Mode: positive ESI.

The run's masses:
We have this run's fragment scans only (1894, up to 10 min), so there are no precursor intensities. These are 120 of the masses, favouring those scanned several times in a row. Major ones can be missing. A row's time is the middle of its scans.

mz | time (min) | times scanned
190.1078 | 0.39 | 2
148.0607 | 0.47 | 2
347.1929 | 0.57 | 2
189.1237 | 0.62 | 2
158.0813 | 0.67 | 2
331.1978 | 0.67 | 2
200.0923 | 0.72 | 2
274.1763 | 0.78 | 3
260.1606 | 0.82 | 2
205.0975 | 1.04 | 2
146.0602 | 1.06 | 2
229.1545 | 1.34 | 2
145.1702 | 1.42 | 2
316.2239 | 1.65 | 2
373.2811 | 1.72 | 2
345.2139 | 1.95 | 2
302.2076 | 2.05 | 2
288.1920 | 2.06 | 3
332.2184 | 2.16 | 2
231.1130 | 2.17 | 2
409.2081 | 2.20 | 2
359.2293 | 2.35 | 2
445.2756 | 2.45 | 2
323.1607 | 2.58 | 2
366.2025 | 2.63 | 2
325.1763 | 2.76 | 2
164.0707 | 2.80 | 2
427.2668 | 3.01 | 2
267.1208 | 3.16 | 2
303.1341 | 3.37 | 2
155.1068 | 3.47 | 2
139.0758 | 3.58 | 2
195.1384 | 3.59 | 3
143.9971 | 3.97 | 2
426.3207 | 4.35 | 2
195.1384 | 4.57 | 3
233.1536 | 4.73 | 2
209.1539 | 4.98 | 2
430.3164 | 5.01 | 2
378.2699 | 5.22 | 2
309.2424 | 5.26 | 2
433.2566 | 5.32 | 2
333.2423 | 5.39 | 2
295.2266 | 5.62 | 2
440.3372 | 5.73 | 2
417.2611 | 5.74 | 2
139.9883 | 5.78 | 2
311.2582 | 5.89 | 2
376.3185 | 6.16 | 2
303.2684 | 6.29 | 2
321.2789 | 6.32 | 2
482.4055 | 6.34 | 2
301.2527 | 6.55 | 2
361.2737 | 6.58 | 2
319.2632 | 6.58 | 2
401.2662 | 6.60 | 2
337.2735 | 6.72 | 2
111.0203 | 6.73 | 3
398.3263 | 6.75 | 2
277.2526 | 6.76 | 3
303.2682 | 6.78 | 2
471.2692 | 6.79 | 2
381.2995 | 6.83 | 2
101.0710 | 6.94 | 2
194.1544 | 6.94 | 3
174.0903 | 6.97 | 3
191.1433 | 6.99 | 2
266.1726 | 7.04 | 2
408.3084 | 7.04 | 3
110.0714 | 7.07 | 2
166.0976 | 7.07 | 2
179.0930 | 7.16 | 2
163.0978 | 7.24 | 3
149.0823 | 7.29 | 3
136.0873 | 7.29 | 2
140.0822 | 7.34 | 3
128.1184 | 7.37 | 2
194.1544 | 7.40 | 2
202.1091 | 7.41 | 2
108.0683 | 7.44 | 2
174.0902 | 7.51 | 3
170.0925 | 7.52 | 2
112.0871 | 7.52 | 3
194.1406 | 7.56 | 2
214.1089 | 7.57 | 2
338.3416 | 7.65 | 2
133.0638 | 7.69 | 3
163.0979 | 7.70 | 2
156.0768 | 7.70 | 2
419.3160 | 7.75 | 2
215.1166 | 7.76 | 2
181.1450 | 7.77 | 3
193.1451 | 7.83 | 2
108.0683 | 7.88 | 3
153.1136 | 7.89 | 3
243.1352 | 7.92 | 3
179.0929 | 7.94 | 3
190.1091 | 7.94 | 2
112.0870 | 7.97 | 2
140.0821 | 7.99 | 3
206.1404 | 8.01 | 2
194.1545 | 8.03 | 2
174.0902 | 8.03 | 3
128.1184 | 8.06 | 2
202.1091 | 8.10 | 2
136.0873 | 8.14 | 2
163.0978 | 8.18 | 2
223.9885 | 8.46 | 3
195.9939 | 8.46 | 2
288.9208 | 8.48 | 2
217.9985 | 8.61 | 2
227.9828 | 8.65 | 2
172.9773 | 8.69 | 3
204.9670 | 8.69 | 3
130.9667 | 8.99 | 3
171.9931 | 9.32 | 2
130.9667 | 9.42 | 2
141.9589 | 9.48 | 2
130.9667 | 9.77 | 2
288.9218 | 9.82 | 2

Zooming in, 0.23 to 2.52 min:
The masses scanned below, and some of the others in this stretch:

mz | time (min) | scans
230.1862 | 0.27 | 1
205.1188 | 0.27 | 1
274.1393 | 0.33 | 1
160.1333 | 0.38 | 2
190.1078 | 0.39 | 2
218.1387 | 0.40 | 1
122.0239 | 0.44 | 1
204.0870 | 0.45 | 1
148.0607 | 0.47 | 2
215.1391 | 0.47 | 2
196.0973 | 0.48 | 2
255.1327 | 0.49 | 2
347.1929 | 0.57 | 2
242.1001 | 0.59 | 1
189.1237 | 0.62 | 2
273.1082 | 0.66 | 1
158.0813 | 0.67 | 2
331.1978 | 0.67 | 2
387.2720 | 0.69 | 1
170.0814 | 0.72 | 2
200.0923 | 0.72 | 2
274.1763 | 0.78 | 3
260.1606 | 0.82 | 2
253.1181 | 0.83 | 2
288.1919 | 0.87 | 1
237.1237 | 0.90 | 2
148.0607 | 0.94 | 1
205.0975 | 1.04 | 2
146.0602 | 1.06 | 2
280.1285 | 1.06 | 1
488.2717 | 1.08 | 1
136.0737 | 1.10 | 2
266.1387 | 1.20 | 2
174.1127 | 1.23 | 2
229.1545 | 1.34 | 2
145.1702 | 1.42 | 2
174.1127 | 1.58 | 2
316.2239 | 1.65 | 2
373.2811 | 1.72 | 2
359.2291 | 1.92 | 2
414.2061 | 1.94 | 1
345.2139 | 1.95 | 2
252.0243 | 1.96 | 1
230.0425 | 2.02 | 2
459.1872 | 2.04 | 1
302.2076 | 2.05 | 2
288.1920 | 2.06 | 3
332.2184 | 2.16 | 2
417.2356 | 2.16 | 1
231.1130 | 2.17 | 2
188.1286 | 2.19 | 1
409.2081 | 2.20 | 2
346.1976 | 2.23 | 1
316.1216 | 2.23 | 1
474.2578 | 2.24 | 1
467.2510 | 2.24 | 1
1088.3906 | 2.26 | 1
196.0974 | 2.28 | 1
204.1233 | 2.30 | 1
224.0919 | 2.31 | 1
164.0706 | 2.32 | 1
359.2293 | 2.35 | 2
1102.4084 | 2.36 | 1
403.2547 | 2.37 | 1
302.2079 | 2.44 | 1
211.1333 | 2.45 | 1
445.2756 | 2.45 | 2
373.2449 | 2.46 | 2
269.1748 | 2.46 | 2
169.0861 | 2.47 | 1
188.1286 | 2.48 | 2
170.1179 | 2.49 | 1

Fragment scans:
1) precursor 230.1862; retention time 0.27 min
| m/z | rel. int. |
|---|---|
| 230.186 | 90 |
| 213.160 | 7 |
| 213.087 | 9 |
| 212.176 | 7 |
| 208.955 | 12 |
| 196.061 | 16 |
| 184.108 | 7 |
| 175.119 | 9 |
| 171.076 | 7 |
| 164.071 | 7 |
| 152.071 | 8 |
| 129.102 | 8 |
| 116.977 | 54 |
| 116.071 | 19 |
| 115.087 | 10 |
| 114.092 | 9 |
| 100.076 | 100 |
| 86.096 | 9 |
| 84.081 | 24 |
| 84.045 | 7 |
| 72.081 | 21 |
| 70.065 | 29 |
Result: Assigned product ions: 100.076 C5H10NO+, 84.081 C5H10N+, 70.065 C4H8N+. Best ion formula, uncertain: C11H24N3O2+.

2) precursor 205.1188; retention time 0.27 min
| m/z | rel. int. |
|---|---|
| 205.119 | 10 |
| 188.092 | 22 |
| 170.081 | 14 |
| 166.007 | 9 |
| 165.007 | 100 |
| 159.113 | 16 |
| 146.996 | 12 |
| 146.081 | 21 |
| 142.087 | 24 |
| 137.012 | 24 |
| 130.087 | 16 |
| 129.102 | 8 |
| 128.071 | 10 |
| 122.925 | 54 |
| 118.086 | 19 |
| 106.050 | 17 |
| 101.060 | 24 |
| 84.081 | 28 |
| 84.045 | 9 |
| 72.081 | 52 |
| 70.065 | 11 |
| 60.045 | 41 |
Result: Losses from the precursor: NH3 to 188.092, H2O + NH3 to 170.081, CH2O2 to 159.113, C2H5NO2 to 130.087. Assigned ions: 72.081 C4H10N+, 60.045 C2H6NO+. Best ion formula, uncertain: C8H17N2O4+. Class: Carboxylic acids and derivatives.

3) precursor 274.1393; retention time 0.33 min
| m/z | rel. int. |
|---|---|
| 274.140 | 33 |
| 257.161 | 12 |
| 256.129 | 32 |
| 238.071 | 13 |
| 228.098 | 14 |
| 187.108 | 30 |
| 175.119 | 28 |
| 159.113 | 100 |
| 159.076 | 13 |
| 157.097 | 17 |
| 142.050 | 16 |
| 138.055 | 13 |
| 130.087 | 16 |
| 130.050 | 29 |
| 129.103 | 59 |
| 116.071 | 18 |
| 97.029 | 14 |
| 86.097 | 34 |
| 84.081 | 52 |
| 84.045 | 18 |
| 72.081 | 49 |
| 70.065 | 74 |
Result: Losses from the precursor: H2O to 256.129, C2H6O to 228.098. Tentative formulas, best first: C11H20N3O5+ 0.73. If right, neutral C11H19N3O5, [M+H]+. If C11H20N3O5+: assigned ions: 159.113 C7H15N2O2+, 129.103 C6H13N2O+, 70.065 C4H8N+.

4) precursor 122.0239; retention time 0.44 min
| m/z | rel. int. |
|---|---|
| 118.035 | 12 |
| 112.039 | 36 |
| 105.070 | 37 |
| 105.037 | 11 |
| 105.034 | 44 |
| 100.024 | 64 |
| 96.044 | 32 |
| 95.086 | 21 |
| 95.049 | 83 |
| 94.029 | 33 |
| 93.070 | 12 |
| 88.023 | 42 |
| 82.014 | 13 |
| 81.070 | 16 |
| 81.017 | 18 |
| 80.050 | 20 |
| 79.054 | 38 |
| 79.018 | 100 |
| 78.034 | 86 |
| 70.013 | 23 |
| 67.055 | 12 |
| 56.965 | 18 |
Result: Losses from the precursor: CO to 94.029, HNCO to 79.018, CO2 to 78.034. Fragment formulas: 94.029 C5H4NO+, 79.018 C5H3O+, 78.034 C5H4N+. Best ion formula, uncertain: C6H4NO2+.

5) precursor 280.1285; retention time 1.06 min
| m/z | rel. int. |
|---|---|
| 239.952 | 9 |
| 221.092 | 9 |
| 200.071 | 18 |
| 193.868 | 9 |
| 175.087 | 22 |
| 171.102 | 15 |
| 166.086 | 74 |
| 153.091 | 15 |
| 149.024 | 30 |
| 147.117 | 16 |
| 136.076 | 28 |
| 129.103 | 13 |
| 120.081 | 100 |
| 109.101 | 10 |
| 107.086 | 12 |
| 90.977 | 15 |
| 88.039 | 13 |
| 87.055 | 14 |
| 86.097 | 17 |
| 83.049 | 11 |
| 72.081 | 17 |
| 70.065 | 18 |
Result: [M+H]+ of C13H17N3O4; a weak lead is asparaginyl-phenylalanine, NC(=O)CC(N)C(=O)NC(Cc1ccccc1)C(=O)O or something close to it. A better scan would help confirm this.
Ranked candidates for C13H17N3O4 [M+H]+:
asparaginyl-phenylalanine, NC(=O)CC(N)C(=O)NC(Cc1ccccc1)C(=O)O (0.38)
not listed (0.62)

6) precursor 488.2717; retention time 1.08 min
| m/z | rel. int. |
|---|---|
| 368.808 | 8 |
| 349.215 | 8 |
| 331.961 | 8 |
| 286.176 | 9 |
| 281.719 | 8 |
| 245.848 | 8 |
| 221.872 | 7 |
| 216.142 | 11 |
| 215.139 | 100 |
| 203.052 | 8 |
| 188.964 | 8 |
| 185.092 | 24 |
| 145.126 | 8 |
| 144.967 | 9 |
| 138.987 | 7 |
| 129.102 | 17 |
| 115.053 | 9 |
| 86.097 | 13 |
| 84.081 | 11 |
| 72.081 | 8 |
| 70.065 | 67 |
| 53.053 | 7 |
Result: By mass alone: 129.102 C6H13N2O+, 86.097 C5H12N+, 84.081 C5H10N+, 72.081 C4H10N+, 70.065 C4H8N+.

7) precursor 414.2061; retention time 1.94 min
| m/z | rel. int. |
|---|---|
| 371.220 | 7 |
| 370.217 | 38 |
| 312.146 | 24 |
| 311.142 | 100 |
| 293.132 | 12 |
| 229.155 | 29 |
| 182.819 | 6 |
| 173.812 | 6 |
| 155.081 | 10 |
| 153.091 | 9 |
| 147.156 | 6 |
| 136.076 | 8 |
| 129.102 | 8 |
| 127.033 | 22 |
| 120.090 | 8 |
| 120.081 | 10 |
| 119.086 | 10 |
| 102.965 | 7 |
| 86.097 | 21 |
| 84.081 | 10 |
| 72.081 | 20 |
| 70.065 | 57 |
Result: Losses from the precursor: CO2 to 370.217. Tentative formulas, best first: C19H32N3O5S+ 0.51. If right, neutral C19H31N3O5S, [M+H]+. If C19H32N3O5S+: assigned ions: 370.217 C18H32N3O3S+, 311.142 C15H23N2O3S+, 229.155 C11H21N2O3+, 127.033 C5H7N2S+, 86.097 C5H12N+, 70.065 C4H8N+.

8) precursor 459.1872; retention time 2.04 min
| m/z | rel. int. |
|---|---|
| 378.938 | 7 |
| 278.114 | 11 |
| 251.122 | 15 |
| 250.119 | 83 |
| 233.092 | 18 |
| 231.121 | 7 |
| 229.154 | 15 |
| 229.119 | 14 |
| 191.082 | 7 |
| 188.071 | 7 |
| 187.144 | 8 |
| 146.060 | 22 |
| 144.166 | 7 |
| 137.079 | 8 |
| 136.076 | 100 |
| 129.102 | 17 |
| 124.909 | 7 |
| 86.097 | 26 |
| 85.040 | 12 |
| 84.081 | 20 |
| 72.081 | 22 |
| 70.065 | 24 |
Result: Assigned product ions: 250.119 C12H16N3O3+, 136.076 C8H10NO+, 86.097 C5H12N+. Ion C22H27N4O7+, likely [M+H]+ of C22H26N4O7; structure open.
Ranked candidates for C22H26N4O7 [M+H]+:
Asn-Tyr-Tyr, NC(=O)CC(N)C(=O)NC(Cc1ccc(O)cc1)C(=O)NC(Cc1ccc(O)cc1)C(=O)O (0.25)
Tyr-Asn-Tyr, NC(=O)CC(NC(=O)C(N)Cc1ccc(O)cc1)C(=O)NC(Cc1ccc(O)cc1)C(=O)O (0.12)
NC(Cc1ccc(O)cc1)C(=O)NCC(=O)NCC(=O)NC(Cc1ccc(O)cc1)C(=O)O (0.09)
Tyr-Tyr-Asn, NC(=O)CC(NC(=O)C(Cc1ccc(O)cc1)NC(=O)C(N)Cc1ccc(O)cc1)C(=O)O (0.04)
not listed (0.50)

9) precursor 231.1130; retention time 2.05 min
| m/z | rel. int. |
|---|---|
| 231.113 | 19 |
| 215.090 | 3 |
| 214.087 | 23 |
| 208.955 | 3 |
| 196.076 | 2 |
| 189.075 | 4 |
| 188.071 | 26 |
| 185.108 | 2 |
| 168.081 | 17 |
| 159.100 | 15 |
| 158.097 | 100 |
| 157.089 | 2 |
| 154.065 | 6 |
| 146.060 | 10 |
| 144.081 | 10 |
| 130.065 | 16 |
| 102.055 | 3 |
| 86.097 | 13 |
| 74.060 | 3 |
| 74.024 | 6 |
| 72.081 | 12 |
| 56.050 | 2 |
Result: Fragments: 214.087 C13H12NO2+, 188.071 C11H10NO2+, 158.097 C11H12N+. Tetrahydroharman-3-carboxylic acid, C13H14N2O2, [M+H]+, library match (level 2). SMILES CC1NC(C(=O)O)Cc2c1[nH]c1ccccc21. (Alkaloids and derivatives / Harmala alkaloids)

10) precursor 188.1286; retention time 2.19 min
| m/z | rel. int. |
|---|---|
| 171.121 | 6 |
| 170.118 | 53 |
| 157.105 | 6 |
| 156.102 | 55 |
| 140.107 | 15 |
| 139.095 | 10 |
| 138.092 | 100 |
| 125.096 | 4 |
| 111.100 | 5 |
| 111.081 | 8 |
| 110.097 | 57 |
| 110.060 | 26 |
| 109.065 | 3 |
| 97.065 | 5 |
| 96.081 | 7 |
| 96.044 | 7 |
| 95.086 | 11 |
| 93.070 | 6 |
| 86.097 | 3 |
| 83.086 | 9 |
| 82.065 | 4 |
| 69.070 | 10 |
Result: Assigned ions: 170.118 C9H16NO2+, 156.102 C8H14NO2+, 138.092 C8H12NO+, 110.097 C7H12N+. Ion C9H18NO3+, likely [M+H]+ of C9H17NO3; structure open.

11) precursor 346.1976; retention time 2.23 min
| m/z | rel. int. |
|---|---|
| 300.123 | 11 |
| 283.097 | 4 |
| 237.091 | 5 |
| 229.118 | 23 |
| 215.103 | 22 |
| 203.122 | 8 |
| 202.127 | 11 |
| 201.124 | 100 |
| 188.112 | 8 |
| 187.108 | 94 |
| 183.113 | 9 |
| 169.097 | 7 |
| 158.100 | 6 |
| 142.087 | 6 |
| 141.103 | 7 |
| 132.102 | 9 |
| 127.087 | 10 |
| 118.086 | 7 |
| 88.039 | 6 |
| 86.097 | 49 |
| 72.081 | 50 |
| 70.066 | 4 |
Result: Peaks explained: 229.118 C10H17N2O4+, 215.103 C9H15N2O4+, 201.124 C9H17N2O3+, 187.108 C8H15N2O3+, 86.097 C5H12N+, 72.081 C4H10N+. Ion C15H28N3O6+, likely [M+H]+ of C15H27N3O6; structure open. Class: Polypeptides.
Ranked candidates for C15H27N3O6 [M+H]+:
Val-Asp-Ile, CCC(C)C(NC(=O)C(CC(=O)O)NC(=O)C(N)C(C)C)C(=O)O (0.09)
Val-Asp-Leu, CC(C)CC(NC(=O)C(CC(=O)O)NC(=O)C(N)C(C)C)C(=O)O (0.07)
not listed (0.84)

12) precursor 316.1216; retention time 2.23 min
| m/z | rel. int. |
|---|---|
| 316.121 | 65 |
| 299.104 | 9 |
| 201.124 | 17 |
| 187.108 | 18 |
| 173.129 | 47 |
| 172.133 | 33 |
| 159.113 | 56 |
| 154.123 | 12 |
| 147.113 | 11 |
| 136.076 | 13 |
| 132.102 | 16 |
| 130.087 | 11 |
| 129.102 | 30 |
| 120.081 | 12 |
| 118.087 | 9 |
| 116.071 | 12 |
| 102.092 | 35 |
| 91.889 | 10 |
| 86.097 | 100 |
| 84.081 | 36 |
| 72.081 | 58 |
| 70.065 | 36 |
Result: By mass alone: 102.092 C5H12NO+, 86.097 C5H12N+, 84.081 C5H10N+, 72.081 C4H10N+, 70.065 C4H8N+.

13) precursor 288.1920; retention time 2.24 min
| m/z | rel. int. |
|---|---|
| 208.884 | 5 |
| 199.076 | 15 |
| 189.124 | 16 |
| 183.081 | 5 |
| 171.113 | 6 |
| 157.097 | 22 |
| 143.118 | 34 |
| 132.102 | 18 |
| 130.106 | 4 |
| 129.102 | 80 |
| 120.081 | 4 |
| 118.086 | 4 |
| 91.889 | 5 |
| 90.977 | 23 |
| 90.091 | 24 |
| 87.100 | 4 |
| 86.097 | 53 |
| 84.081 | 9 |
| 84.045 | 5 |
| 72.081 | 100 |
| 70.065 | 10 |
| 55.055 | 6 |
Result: Assigned ions: 157.097 C7H13N2O2+, 143.118 C7H15N2O+, 129.102 C6H13N2O+, 90.091 C4H12NO+, 86.097 C5H12N+, 72.081 C4H10N+. Ion C13H26N3O4+, likely [M+H]+ of C13H25N3O4; structure open. Class: Carboxylic acids and derivatives.
Ranked candidates for C13H25N3O4 [M+H]+:
Gly-Val-Leu, CC(C)CC(NC(=O)C(NC(=O)CN)C(C)C)C(=O)O (0.31)
Gly-Val-Ile, CCC(C)C(NC(=O)C(NC(=O)CN)C(C)C)C(=O)O (0.07)
not listed (0.62)

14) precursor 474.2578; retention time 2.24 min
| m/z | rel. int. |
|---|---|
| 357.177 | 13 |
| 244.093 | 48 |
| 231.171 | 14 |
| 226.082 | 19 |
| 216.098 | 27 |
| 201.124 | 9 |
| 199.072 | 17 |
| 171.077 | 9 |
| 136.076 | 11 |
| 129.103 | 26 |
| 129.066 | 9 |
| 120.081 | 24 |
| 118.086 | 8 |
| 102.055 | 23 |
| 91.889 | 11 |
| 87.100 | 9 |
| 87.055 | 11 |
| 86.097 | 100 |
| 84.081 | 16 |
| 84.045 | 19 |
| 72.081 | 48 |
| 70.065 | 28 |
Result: Best ion formula, uncertain: C20H36N5O8+. The call may need more than this one scan.

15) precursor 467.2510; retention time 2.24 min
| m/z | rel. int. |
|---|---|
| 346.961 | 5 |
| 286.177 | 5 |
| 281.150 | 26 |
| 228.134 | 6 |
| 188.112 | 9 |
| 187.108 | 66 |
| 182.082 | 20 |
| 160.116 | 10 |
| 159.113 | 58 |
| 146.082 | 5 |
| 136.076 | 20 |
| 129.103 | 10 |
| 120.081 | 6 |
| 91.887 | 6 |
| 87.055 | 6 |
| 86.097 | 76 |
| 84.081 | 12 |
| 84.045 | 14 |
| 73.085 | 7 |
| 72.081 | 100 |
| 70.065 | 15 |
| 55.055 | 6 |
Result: Ion C22H35N4O7+, likely [M+H]+ of C22H34N4O7; structure open.
Ranked candidates for C22H34N4O7 [M+H]+:
CC(C)C(NC(=O)C(Cc1ccc(O)cc1)NC(=O)C(NC(=O)C(N)CO)C(C)C)C(=O)O (in silico) (0.22)
not listed (0.78)

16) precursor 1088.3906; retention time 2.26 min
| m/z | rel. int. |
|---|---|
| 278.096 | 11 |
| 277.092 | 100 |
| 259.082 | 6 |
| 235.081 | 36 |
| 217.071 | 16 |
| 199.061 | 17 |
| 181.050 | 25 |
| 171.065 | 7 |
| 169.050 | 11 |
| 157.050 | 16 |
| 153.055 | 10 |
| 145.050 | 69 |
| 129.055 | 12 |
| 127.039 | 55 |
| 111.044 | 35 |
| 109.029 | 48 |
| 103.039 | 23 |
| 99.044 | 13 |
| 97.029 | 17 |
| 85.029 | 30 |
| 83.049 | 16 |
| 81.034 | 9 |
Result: By mass alone: 145.050 C6H9O4+, 127.039 C6H7O3+, 111.044 C6H7O2+, 109.029 C6H5O2+, 85.029 C4H5O2+.

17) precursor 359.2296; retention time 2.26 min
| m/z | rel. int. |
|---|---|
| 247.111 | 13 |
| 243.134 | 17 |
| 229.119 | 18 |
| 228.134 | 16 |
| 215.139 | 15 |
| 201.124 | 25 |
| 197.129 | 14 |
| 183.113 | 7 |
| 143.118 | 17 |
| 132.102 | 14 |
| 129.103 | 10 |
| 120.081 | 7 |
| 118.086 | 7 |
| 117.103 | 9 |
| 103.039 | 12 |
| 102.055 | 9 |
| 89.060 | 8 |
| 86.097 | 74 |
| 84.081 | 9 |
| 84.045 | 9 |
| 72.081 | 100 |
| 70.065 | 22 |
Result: Ion C16H31N4O5+, likely [M+H]+ of C16H30N4O5; structure open.

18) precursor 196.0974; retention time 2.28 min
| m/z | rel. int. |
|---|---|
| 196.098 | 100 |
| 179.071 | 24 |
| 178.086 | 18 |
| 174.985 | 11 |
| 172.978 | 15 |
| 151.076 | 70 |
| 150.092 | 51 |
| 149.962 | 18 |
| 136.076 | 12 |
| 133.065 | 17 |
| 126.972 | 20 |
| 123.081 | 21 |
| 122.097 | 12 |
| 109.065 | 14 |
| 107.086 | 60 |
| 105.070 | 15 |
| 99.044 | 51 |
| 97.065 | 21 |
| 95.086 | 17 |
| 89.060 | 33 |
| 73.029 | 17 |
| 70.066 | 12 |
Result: Fragment formulas: 151.076 C9H11O2+, 150.092 C9H12NO+, 107.086 C8H11+, 99.044 C5H7O2+. The ion is C10H14NO3+.
Ranked candidates for C10H13NO3 [M+H]+:
CC12C(=O)NC(=O)C1(C)C1CCC2O1 (0.21)
not listed (0.79)

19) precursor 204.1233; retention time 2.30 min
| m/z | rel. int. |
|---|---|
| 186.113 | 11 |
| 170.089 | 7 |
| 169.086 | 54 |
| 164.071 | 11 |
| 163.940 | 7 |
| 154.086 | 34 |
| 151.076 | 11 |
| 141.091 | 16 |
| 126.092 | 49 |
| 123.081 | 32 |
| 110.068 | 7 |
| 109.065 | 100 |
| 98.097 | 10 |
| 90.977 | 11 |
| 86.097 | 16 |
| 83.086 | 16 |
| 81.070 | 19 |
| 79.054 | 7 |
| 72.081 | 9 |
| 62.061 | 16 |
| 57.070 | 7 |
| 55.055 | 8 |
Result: Assigned ions: 169.086 C9H13O3+, 154.086 C8H12NO2+, 126.092 C7H12NO+, 109.065 C7H9O+. The ion is C9H18NO4+.

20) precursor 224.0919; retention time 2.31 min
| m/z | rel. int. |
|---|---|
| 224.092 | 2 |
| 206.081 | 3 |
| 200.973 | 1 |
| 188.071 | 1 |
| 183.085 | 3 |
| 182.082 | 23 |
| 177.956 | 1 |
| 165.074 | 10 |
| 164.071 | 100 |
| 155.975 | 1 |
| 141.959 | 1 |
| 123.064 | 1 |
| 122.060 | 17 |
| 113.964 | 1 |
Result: The ion is C11H14NO4+. Class: Phenylpropanoic acids.

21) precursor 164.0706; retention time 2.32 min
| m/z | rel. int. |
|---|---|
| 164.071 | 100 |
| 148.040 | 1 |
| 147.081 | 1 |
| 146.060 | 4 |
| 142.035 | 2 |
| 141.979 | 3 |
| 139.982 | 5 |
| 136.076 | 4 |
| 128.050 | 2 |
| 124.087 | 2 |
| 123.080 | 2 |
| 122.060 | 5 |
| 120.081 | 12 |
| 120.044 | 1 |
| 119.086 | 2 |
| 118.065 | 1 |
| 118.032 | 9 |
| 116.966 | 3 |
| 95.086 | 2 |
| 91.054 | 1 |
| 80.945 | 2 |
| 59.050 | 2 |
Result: Assigned ions: 146.060 C9H8NO+, 136.076 C8H10NO+, 128.050 C9H6N+, 122.060 C7H8NO+, 120.081 C8H10N+, 59.050 C3H7O+. The ion is C9H10NO2+. May be an in-source fragment.

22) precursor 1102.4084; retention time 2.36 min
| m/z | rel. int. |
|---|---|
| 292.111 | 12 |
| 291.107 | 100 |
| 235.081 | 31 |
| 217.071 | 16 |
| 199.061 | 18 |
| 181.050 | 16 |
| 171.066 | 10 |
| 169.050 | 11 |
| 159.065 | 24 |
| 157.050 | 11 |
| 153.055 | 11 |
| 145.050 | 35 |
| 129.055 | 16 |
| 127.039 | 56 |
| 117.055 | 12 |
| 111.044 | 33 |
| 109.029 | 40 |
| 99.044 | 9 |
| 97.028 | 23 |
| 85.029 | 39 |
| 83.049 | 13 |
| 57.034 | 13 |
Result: By mass alone: 145.050 C6H9O4+, 127.039 C6H7O3+, 111.044 C6H7O2+, 109.029 C6H5O2+, 85.029 C4H5O2+.

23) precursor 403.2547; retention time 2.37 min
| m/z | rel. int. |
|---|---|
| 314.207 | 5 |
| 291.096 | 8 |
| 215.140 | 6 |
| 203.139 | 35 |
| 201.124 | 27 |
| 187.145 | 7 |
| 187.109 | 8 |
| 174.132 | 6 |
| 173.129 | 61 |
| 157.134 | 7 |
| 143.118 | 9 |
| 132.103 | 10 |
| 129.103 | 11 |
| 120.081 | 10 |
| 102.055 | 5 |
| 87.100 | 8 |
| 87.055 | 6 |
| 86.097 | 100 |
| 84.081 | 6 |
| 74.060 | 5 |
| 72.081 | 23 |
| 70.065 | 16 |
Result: Ion C18H35N4O6+, likely [M+H]+ of C18H34N4O6; structure open.

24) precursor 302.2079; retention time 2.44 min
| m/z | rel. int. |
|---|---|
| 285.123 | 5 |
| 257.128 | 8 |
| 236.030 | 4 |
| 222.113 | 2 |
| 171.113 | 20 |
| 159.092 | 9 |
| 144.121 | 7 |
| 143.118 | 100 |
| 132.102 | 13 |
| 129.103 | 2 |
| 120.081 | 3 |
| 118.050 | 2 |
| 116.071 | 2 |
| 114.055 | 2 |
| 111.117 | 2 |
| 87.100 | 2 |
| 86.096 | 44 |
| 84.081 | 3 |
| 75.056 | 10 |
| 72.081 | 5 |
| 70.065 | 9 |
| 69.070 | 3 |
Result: Assigned product ions: 171.113 C8H15N2O2+, 159.092 C10H11N2+, 143.118 C7H15N2O+, 132.102 C6H14NO2+, 86.096 C5H12N+, 75.056 C2H7N2O+. Ion C14H28N3O4+, likely [M+H]+ of C14H27N3O4; structure open.
Ranked candidates for C14H27N3O4 [M+H]+:
Gly-Ile-Ile, CCC(C)C(NC(=O)C(NC(=O)CN)C(C)CC)C(=O)O (0.17)
Gly-Leu-Ile, CCC(C)C(NC(=O)C(CC(C)C)NC(=O)CN)C(=O)O (0.05)
Gly-Ile-Leu, CCC(C)C(NC(=O)CN)C(=O)NC(CC(C)C)C(=O)O (0.04)
not listed (0.74)

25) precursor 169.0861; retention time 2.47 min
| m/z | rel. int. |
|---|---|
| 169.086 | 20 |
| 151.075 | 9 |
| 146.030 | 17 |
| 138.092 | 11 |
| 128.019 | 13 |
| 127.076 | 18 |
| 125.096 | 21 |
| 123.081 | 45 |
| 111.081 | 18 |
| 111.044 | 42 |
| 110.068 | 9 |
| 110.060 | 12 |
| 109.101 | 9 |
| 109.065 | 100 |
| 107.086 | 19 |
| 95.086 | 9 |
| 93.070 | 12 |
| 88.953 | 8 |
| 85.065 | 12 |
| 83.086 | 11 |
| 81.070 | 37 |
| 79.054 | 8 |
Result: Peaks explained: 123.081 C8H11O+, 111.044 C6H7O2+, 109.065 C7H9O+. Ion C9H13O3+, likely [M+H]+ of C9H12O3; structure open.
Ranked candidates for C9H12O3 [M+H]+:
3-methyl-2-(3-oxobutyl)-2H-furan-5-one, CC(=O)CCC1OC(=O)C=C1C (0.13)
3,5-dimethyl-5-(2-oxopropyl)furan-2-one, CC(=O)CC1(C)C=C(C)C(=O)O1 (0.05)
CC(=O)CCC1=C(C)COC1=O (in silico) (0.04)
not listed (0.78)

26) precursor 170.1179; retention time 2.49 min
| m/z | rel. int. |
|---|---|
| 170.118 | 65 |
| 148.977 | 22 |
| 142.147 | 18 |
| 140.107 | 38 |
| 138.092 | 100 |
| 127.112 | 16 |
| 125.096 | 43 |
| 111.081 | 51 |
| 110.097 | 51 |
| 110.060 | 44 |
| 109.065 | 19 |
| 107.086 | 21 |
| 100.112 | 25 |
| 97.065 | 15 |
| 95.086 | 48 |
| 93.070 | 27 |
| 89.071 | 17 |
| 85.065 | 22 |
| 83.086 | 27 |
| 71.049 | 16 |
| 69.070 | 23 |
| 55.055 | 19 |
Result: Peaks explained: 138.092 C8H12NO+, 111.081 C7H11O+, 110.097 C7H12N+. The ion is C9H16NO2+. May be an in-source fragment.

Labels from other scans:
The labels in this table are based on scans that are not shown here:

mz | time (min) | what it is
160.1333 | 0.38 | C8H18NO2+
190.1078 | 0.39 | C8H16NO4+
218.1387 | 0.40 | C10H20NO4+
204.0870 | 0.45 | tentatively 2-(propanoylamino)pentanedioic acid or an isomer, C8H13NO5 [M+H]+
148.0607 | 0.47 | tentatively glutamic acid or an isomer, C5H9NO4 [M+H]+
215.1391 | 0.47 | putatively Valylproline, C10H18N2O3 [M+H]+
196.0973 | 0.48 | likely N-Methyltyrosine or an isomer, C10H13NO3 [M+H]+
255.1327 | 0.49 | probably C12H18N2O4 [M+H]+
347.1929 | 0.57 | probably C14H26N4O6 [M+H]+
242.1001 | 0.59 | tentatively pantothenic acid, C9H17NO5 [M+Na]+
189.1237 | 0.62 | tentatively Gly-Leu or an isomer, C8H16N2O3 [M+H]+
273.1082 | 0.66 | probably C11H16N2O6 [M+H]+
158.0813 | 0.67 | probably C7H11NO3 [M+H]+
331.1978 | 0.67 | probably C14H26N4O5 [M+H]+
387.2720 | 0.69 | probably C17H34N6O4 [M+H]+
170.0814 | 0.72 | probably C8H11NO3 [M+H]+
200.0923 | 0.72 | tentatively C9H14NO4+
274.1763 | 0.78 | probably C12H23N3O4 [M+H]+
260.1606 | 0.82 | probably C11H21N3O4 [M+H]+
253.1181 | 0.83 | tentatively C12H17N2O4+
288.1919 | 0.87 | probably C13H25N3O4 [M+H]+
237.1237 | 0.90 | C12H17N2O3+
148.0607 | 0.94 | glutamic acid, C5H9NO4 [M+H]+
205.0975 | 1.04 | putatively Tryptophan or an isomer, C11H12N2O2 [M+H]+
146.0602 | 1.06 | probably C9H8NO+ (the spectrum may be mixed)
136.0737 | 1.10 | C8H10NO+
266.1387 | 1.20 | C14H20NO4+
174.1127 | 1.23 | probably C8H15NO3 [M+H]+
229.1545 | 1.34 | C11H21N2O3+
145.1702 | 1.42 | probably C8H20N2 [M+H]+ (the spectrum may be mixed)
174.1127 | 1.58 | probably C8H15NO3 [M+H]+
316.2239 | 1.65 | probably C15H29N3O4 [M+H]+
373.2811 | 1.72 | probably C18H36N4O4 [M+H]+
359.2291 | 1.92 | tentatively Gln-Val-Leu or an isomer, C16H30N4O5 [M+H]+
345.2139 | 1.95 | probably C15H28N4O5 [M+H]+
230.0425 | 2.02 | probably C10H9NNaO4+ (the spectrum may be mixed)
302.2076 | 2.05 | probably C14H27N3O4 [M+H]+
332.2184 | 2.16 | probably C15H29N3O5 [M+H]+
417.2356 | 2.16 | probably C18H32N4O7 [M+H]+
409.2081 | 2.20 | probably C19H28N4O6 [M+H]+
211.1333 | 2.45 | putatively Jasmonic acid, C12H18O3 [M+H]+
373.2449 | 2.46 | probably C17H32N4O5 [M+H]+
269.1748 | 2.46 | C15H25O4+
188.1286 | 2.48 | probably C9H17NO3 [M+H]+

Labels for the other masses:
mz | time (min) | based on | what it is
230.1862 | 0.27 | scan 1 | tentatively C11H24N3O2+
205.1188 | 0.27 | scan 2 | tentatively C8H17N2O4+
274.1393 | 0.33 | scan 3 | not assigned
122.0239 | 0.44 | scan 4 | tentatively C6H4NO2+
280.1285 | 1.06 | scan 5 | tentatively asparaginyl-phenylalanine or an isomer, C13H17N3O4 [M+H]+
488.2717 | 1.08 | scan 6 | not assigned
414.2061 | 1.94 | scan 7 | not assigned
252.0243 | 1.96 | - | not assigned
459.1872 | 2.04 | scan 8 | probably C22H26N4O7 [M+H]+
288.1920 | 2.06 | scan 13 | probably C13H25N3O4 [M+H]+
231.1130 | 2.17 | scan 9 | putatively Tetrahydroharman-3-carboxylic acid, C13H14N2O2 [M+H]+
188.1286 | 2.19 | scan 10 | probably C9H17NO3 [M+H]+
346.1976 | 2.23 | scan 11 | probably C15H27N3O6 [M+H]+
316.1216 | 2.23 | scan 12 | not assigned
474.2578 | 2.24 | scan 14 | tentatively C20H36N5O8+
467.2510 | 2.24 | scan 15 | probably C22H34N4O7 [M+H]+
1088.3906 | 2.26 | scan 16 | not assigned
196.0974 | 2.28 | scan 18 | C10H14NO3+
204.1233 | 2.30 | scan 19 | C9H18NO4+
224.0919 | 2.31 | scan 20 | C11H14NO4+
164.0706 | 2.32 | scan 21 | C9H10NO2+
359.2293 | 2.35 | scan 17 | probably C16H30N4O5 [M+H]+
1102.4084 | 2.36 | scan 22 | not assigned
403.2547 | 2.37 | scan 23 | probably C18H34N4O6 [M+H]+
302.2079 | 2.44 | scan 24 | probably C14H27N3O4 [M+H]+
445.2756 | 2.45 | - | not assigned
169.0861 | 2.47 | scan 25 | probably C9H12O3 [M+H]+
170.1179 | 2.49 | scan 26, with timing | probably [M+H-H2O]+ of the molecule that gives 188.1286 (C9H17NO3)

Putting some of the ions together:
- At 2.48 min, 2 masses probably come from one molecule, C9H17NO3: 188.1286 [M+H]+ and 170.1179 [M+H-H2O]+.